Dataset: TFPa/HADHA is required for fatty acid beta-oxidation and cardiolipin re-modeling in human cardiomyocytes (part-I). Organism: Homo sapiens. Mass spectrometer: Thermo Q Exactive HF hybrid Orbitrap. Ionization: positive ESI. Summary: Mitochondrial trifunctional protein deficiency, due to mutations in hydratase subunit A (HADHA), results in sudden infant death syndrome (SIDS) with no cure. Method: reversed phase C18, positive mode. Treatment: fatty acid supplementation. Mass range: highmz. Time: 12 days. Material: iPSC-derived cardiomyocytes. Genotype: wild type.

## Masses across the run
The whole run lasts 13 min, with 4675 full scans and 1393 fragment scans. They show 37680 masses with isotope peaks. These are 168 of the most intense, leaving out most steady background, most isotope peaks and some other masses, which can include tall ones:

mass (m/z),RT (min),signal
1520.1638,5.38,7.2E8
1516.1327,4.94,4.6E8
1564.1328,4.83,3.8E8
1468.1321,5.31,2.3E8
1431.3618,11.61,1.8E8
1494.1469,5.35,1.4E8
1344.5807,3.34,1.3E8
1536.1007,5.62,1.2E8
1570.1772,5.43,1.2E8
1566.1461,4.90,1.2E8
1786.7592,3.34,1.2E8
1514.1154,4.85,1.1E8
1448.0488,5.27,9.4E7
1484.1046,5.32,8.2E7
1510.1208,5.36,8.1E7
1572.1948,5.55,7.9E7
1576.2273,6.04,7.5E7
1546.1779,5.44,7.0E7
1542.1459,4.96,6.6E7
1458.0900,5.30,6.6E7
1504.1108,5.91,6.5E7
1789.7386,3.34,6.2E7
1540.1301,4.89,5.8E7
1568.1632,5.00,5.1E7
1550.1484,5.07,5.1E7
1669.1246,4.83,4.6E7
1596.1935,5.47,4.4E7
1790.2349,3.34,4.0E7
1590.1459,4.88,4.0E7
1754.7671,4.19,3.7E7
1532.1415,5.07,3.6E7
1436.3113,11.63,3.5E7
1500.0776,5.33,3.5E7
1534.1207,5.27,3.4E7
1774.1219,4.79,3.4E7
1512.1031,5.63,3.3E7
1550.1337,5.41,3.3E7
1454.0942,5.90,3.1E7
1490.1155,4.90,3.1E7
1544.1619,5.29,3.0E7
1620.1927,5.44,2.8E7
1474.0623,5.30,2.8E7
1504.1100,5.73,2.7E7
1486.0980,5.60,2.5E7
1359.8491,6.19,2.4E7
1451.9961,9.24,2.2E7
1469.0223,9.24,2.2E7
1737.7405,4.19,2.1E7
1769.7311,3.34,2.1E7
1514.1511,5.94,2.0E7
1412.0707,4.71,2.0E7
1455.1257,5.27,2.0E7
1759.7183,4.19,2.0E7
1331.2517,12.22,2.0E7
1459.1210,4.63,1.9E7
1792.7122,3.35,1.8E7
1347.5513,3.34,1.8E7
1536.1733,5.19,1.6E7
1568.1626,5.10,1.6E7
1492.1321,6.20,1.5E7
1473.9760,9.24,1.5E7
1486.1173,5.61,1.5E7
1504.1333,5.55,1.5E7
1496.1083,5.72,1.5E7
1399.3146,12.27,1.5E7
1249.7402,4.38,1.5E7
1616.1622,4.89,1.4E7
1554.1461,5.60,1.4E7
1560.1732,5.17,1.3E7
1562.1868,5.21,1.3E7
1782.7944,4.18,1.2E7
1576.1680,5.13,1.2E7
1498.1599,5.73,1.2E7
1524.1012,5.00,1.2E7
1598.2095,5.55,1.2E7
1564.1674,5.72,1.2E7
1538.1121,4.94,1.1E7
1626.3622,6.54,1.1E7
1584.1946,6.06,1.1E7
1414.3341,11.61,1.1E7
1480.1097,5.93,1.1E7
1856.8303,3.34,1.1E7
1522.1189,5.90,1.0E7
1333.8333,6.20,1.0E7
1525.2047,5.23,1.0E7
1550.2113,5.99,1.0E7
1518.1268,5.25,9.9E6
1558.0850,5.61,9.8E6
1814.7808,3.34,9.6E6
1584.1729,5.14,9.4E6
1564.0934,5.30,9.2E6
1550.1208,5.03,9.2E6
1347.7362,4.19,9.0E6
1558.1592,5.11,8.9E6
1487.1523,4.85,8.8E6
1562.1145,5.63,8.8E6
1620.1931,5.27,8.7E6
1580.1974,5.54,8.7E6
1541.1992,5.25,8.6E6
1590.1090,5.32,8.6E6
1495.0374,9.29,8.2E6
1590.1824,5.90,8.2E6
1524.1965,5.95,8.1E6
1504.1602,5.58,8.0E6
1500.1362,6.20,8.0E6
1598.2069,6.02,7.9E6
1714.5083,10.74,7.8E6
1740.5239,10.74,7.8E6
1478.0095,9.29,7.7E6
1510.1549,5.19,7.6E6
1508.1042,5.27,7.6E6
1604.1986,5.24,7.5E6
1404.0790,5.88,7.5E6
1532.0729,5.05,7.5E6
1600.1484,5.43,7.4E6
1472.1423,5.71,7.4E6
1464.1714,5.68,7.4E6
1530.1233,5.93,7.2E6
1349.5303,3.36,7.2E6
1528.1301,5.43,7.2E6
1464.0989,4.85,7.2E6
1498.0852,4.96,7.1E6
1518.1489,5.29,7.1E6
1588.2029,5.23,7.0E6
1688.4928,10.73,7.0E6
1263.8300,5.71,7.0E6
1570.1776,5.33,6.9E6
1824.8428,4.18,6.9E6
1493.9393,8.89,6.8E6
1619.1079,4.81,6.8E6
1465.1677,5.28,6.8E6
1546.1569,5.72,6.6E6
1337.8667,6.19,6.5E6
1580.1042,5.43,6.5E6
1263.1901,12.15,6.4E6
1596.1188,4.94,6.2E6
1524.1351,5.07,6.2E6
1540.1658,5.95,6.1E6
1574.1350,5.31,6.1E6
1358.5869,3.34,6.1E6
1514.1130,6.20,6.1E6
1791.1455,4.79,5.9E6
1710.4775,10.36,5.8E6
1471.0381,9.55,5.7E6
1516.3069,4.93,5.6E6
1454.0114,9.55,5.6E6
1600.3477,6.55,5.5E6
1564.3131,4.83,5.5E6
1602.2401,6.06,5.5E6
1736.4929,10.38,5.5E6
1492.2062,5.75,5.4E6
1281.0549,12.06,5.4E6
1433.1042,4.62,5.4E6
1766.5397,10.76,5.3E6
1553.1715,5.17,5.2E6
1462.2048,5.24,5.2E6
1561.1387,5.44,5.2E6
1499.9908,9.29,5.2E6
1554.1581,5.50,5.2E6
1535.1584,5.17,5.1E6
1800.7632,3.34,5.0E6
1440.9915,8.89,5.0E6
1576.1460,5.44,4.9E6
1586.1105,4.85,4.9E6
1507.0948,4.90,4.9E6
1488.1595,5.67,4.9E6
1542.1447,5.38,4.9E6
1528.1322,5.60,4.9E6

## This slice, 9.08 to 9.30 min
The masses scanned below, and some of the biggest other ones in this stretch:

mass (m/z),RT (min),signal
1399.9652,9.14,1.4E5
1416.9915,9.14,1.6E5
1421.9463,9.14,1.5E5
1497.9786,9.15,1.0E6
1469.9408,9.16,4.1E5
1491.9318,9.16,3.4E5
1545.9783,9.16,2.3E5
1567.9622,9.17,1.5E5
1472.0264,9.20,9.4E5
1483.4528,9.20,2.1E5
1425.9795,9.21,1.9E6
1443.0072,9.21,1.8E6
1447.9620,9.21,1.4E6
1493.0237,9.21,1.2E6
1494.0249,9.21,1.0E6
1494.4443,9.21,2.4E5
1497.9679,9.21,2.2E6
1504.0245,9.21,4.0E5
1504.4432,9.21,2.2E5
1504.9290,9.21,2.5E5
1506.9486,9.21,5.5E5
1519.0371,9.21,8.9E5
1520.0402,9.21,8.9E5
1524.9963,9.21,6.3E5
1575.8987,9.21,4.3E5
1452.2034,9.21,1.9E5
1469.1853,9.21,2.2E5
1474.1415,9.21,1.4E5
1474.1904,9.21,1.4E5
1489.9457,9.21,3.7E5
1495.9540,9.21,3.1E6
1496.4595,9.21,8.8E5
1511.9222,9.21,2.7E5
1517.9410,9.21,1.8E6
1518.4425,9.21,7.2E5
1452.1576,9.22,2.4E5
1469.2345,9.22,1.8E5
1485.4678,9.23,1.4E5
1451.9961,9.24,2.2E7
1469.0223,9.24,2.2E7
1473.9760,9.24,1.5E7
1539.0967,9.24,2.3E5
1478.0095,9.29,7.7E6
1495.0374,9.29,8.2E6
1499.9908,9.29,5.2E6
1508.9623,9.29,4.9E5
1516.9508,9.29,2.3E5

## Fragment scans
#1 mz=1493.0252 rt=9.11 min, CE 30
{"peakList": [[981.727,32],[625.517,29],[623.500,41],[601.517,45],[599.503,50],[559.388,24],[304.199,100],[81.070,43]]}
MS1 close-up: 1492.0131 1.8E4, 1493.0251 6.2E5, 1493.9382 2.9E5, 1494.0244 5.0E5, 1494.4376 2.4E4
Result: Tentative composition C83H148NO17P2+. This scan alone may not settle the call. Some main peaks are unassigned, so the spectrum may be mixed.

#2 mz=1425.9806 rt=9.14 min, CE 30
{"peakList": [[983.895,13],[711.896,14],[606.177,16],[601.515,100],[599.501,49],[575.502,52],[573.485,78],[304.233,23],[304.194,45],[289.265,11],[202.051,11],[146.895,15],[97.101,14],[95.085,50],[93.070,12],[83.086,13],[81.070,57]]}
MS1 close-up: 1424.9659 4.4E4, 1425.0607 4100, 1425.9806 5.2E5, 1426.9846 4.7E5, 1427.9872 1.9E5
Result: Tentative composition C79H143O17P2+. Another ion of the same compound would help confirm this. Some main peaks are unassigned, so the spectrum may be mixed.

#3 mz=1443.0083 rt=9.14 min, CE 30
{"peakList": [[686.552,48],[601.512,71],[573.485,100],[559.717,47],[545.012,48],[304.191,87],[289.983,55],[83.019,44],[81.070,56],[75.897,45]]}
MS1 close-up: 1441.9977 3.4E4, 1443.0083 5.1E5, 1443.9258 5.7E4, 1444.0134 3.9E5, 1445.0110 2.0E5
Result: Appears at about the same time as scan 2, and the two masses fit one molecule, C79H142O17P2, as [M+H]+ there and [M+NH4]+ here. The ion is then C79H146NO17P2+.

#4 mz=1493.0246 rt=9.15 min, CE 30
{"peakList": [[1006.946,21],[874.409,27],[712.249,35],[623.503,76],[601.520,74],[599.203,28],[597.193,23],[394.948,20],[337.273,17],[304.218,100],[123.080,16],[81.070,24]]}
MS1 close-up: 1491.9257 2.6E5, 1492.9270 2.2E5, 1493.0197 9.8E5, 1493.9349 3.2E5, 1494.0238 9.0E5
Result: Tentative composition C83H148NO17P2+.

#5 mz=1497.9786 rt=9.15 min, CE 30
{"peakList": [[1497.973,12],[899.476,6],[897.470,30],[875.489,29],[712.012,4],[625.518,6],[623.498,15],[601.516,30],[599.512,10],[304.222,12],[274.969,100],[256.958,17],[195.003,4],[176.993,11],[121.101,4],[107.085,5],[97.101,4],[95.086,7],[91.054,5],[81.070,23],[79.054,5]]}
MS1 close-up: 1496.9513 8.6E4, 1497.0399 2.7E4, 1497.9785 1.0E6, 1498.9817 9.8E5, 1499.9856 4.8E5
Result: Tentative composition C83H144NaO17P2+. Estimated probability 0.55.

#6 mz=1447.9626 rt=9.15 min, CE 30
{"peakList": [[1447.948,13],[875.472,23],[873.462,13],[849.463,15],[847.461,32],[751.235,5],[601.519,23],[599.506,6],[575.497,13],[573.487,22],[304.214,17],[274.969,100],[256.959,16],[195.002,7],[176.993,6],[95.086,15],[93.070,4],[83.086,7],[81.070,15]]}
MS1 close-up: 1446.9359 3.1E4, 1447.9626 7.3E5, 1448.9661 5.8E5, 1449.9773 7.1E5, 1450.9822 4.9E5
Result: Elutes with scan 2, and the two masses fit one molecule, C79H142O17P2, as [M+H]+ there and [M+Na]+ here. That would make the ion C79H142NaO17P2+.

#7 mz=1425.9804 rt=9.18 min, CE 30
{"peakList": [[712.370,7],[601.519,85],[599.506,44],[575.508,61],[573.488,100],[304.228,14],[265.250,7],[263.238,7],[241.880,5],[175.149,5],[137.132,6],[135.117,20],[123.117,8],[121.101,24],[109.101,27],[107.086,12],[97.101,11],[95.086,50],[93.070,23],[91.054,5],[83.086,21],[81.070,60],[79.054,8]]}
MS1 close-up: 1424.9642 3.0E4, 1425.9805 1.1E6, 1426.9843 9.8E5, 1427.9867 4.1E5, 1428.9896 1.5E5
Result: Ion formula C79H143O17P2+; adduct and structure open. Some main peaks are unassigned, so the spectrum may be mixed.

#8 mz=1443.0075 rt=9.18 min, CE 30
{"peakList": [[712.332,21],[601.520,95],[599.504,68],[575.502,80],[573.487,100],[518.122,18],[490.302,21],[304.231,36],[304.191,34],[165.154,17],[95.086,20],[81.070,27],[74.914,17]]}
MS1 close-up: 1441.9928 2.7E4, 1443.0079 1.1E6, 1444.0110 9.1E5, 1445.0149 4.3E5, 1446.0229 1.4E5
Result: Comes out with scan 2, and together they fit one molecule, C79H142O17P2, as [M+H]+ there and [M+NH4]+ here. The ion is then C79H146NO17P2+.

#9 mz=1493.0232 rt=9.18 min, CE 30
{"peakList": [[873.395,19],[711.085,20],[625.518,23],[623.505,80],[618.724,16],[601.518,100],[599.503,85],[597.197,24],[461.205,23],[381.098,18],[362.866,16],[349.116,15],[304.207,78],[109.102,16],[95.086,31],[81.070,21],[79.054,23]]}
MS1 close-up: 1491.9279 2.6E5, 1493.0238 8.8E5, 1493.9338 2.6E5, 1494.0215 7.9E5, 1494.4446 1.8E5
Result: Tentative composition C83H148NO17P2+. Some main peaks are unassigned, so the spectrum may be mixed.

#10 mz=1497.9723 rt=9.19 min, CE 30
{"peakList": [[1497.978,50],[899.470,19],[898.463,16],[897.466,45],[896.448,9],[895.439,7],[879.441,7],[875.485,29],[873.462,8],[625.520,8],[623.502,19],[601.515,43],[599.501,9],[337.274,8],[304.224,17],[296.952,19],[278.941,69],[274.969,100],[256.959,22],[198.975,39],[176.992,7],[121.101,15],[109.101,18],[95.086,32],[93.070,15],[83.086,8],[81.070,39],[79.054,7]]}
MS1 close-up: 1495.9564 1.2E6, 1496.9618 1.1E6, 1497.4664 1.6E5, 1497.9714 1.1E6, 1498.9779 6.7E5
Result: Tentative composition C83H144NaO17P2+. Another ion of the same compound would help confirm this.

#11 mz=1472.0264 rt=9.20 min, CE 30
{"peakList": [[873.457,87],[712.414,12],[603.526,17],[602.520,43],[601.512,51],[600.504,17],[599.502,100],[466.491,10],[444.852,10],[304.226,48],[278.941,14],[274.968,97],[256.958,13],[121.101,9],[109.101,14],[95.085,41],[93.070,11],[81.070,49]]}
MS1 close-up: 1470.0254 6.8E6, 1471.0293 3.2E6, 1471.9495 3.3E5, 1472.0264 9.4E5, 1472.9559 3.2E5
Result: Fragments with one fitting formula: 121.101 C9H13+, 109.101 C8H13+, 95.085 C7H11+, 93.070 C7H9+, 81.070 C6H9+.

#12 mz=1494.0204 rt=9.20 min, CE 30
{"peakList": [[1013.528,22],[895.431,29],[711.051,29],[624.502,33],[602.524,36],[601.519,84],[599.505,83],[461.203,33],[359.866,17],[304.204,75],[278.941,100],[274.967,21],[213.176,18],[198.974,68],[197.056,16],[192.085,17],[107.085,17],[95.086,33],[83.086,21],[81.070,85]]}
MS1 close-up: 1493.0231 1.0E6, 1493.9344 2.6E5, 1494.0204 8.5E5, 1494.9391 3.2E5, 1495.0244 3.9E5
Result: Tentative composition C83H148NO17P2+. What was isolated is the M+1 isotope of that ion. Estimated probability 0.73.

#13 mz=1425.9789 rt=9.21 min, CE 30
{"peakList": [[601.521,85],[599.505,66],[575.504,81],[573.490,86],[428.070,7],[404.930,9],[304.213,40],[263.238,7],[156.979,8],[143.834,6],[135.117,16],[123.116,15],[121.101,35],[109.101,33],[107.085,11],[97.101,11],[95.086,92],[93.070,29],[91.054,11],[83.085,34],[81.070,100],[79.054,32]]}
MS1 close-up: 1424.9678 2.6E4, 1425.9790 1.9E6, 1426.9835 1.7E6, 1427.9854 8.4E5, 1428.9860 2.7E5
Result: Probably CL 70:6, C79H142O17P2, as [M+H]+. Estimated probability 0.87.

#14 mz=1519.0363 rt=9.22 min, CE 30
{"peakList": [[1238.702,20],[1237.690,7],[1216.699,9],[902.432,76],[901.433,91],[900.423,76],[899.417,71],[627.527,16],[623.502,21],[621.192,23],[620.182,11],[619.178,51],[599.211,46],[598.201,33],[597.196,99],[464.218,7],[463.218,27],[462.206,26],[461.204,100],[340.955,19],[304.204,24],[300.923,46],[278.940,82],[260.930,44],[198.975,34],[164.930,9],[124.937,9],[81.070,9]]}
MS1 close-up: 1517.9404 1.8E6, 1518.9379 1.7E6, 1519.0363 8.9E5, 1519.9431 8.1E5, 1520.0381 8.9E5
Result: Tentative composition C85H150NO17P2+. This scan alone may not settle the call. The spectrum may be mixed.

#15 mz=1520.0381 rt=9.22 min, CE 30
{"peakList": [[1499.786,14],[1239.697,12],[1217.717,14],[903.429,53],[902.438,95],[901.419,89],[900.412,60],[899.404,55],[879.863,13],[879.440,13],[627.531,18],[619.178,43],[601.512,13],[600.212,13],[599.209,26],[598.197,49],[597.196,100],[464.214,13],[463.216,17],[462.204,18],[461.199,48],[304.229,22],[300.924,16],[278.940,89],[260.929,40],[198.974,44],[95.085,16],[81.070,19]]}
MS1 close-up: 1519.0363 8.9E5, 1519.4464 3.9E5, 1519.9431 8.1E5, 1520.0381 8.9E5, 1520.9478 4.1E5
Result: Tentative composition C85H150NO17P2+. What was isolated is the M+1 isotope of that ion. The spectrum may be mixed.

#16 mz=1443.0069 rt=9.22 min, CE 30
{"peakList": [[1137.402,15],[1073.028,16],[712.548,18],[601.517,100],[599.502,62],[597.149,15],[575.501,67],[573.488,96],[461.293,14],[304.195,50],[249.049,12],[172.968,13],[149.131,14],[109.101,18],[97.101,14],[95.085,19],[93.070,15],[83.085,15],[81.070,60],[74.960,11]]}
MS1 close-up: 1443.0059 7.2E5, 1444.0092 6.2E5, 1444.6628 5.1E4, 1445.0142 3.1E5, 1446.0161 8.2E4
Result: Appears at about the same time as scan 13, and the two masses fit one molecule, C79H142O17P2, as [M+H]+ there and [M+NH4]+ here. So this ion is probably C79H146NO17P2+.

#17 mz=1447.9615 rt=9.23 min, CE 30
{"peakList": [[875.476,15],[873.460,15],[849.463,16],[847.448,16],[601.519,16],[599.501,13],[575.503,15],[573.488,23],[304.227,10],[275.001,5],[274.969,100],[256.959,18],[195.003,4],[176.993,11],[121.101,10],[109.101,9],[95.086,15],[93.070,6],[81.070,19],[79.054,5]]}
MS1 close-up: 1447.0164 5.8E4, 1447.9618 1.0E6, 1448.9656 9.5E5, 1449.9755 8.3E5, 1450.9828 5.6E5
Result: Comes out with scan 13, and together they fit one molecule, C79H142O17P2, as [M+H]+ there and [M+Na]+ here. So this ion is probably C79H142NaO17P2+.

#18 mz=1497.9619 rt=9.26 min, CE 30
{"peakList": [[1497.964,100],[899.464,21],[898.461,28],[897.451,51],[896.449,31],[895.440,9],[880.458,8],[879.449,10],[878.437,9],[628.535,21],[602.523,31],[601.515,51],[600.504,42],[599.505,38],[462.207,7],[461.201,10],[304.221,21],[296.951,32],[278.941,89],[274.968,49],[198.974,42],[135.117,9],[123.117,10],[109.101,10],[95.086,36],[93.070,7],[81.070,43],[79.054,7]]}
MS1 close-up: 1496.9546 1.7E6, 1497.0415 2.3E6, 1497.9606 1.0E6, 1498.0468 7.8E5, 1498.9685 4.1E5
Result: Fragments with one fitting formula: 135.117 C10H15+, 123.117 C9H15+, 109.101 C8H13+, 95.086 C7H11+, 81.070 C6H9+. The spectrum may be mixed.

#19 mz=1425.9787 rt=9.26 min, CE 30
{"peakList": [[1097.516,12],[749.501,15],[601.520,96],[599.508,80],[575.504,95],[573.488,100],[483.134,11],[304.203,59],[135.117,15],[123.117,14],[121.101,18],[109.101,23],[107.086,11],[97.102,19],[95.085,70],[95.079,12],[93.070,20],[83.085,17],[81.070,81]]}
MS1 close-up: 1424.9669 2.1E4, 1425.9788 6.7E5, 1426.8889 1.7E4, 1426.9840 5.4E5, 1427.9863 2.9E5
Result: Ion formula C79H143O17P2+; adduct and structure open. Some main peaks are unassigned, so the spectrum may be mixed.

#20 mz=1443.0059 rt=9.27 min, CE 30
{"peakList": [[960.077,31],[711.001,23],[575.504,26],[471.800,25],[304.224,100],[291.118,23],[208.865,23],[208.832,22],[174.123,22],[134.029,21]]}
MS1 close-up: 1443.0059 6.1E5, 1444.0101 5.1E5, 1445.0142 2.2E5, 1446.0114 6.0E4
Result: Comes out with scan 13, and the two masses fit one molecule, C79H142O17P2, as [M+H]+ there and [M+NH4]+ here. A weak lead: CL 70:6, C79H142O17P2, [M+NH4]+.

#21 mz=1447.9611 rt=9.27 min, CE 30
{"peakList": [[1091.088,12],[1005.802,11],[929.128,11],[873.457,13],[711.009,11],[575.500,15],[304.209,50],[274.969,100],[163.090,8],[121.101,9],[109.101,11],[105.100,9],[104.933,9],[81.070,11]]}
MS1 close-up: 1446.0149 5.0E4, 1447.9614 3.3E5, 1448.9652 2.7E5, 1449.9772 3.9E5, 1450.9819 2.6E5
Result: Comes out with scan 13, and together they fit one molecule, C79H142O17P2, as [M+H]+ there and [M+Na]+ here. Probably CL 70:6, C79H142O17P2, as [M+Na]+. Another ion of the same compound would help confirm this. Estimated probability 0.70.

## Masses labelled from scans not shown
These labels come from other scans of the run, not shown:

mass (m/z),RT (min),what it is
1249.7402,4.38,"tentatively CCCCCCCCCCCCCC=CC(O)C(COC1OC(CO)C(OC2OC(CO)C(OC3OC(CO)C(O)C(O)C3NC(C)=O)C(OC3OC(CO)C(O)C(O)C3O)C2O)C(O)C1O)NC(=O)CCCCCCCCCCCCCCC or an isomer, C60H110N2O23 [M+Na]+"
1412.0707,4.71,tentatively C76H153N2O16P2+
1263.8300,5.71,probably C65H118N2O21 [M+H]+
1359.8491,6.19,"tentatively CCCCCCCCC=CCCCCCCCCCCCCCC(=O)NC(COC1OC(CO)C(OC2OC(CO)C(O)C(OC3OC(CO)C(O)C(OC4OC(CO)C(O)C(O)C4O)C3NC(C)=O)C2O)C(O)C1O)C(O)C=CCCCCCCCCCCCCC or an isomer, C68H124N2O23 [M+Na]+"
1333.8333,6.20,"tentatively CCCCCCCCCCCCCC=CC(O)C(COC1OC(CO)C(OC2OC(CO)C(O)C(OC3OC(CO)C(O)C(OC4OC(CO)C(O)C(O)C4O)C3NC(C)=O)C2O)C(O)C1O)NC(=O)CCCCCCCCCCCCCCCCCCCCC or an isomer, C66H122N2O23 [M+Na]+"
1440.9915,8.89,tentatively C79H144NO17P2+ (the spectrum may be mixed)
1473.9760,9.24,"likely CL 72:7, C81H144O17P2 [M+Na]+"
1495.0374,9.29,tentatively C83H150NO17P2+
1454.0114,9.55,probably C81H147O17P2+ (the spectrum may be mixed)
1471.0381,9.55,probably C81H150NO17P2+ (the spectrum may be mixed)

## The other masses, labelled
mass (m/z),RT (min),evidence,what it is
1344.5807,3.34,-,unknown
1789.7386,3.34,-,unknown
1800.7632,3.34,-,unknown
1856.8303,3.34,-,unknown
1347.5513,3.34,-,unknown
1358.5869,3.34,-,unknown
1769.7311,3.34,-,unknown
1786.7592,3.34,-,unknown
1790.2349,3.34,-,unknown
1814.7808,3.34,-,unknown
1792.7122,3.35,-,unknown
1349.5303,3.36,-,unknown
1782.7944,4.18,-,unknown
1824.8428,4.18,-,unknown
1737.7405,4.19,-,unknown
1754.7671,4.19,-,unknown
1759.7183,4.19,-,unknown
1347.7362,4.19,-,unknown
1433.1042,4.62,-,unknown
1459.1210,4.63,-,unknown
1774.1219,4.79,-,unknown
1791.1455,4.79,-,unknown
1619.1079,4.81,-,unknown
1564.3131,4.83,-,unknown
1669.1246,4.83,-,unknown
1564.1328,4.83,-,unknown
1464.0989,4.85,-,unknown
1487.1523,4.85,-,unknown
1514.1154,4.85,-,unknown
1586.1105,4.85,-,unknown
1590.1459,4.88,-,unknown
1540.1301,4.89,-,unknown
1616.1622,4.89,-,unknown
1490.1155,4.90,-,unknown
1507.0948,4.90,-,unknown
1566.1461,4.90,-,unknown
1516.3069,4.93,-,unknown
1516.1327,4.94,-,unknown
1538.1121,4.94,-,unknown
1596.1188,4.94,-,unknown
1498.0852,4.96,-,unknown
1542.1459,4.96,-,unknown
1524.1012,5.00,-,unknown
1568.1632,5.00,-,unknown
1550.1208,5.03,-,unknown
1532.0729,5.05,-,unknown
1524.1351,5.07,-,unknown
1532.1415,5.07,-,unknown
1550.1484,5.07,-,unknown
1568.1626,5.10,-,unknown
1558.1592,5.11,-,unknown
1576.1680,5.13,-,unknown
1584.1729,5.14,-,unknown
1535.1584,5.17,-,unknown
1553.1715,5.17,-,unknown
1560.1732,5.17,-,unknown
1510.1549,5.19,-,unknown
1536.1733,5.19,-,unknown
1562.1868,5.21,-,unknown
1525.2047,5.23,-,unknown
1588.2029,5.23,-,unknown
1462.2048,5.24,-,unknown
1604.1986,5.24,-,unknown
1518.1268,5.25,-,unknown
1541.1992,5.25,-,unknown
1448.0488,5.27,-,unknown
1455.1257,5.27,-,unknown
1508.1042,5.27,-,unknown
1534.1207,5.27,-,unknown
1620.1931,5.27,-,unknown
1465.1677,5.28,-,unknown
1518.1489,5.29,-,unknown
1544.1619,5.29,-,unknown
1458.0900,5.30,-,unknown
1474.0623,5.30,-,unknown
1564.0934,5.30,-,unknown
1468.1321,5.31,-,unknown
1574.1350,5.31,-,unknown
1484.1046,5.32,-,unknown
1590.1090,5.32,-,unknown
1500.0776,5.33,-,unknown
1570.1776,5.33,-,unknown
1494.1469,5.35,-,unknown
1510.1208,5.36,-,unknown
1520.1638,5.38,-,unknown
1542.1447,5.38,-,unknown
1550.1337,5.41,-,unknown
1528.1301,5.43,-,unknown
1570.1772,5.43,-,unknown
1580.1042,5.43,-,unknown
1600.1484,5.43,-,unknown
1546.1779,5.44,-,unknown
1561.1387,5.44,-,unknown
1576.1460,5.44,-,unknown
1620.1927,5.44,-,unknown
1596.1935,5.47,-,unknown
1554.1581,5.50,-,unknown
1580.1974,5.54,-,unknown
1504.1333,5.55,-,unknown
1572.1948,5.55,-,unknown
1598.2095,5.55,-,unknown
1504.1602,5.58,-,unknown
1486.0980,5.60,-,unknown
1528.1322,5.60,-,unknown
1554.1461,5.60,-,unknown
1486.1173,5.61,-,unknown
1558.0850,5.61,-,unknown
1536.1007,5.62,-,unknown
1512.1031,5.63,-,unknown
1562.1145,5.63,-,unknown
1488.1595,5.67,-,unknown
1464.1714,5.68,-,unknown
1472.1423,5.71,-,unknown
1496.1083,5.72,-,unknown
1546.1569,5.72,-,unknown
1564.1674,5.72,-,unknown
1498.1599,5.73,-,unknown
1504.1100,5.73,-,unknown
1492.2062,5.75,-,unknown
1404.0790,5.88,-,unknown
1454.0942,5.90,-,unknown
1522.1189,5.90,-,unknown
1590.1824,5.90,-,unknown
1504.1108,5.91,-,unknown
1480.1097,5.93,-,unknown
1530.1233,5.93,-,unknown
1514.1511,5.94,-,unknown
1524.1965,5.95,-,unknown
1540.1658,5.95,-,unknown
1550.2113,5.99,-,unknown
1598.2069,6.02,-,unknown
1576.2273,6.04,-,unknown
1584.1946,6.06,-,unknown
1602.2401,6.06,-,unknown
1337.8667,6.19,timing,probably [M+H]+ of the molecule that gives 1359.8491 (C68H124N2O23)
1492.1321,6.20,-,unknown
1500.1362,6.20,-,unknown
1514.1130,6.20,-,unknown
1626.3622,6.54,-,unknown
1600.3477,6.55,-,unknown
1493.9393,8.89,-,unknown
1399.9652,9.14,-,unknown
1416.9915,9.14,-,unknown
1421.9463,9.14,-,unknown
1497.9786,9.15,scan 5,tentatively C83H144NaO17P2+
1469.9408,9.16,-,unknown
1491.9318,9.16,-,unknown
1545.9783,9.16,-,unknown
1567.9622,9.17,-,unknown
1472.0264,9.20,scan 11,unknown
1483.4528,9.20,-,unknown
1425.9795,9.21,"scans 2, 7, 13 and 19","likely CL 70:6, C79H142O17P2 [M+H]+"
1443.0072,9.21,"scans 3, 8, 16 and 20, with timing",probably [M+NH4]+ of the molecule that gives 1425.9795 (likely CL 70:6)
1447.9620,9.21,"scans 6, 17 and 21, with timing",probably [M+Na]+ of the molecule that gives 1425.9795 (likely CL 70:6)
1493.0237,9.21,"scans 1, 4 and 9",tentatively C83H148NO17P2+ (the spectrum may be mixed)
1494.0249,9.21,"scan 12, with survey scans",probably an isotope peak of 1493.0237
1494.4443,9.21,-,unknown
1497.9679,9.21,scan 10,tentatively C83H144NaO17P2+
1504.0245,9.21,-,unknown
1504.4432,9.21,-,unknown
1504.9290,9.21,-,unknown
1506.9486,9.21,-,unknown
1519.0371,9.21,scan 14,tentatively C85H150NO17P2+ (the spectrum may be mixed)
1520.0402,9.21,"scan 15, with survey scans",probably an isotope peak of 1519.0371
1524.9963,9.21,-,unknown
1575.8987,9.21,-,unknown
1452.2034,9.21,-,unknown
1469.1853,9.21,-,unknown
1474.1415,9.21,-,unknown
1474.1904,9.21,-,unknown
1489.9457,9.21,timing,probably [M+K]+ of the molecule that gives 1473.9760 (likely CL 72:7)
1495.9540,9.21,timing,probably [M+2Na-H]+ of the molecule that gives 1473.9760 (likely CL 72:7)
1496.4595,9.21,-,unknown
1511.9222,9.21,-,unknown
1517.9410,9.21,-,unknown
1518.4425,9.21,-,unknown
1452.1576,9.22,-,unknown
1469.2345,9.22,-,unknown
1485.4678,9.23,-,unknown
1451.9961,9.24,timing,probably [M+H]+ of the molecule that gives 1473.9760 (likely CL 72:7)
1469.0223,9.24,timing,probably [M+NH4]+ of the molecule that gives 1473.9760 (likely CL 72:7)
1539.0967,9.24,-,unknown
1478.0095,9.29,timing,probably [M+H]+ of the molecule that gives 1495.0374 (tentatively C83H146O17P2)
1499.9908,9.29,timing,probably [M+Na]+ of the molecule that gives 1495.0374 (tentatively C83H146O17P2)
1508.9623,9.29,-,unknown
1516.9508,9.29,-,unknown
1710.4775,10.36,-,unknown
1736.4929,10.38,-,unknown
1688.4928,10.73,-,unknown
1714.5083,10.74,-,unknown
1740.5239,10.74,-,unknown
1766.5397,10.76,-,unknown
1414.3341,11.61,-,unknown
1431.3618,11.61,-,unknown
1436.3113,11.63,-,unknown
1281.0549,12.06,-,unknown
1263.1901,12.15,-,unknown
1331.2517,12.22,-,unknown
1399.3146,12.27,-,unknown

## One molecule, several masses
- At 6.19 min, 2 masses probably come from one molecule, tentatively CCCCCCCCC=CCCCCCCCCCCCCCC(=O)NC(COC1OC(CO)C(OC2OC(CO)C(O)C(OC3OC(CO)C(O)C(OC4OC(CO)C(O)C(O)C4O)C3NC(C)=O)C2O)C(O)C1O)C(O)C=CCCCCCCCCCCCCC or an isomer (C68H124N2O23): 1359.8491 [M+Na]+ and 1337.8667 [M+H]+.
- At 9.21 min, 3 masses probably come from one molecule, likely CL 70:6 (C79H142O17P2): 1425.9795 [M+H]+, 1447.9620 [M+Na]+ and 1443.0072 [M+NH4]+.
- At 9.24 min, 5 masses probably come from one molecule, likely CL 72:7 (C81H144O17P2): 1473.9760 [M+Na]+, 1451.9961 [M+H]+, 1469.0223 [M+NH4]+, 1489.9457 [M+K]+ and 1495.9540 [M+2Na-H]+.
- At 9.29 min, 3 masses probably come from one molecule, C83H146O17P2: 1495.0374 [M+NH4]+, 1478.0095 [M+H]+ and 1499.9908 [M+Na]+.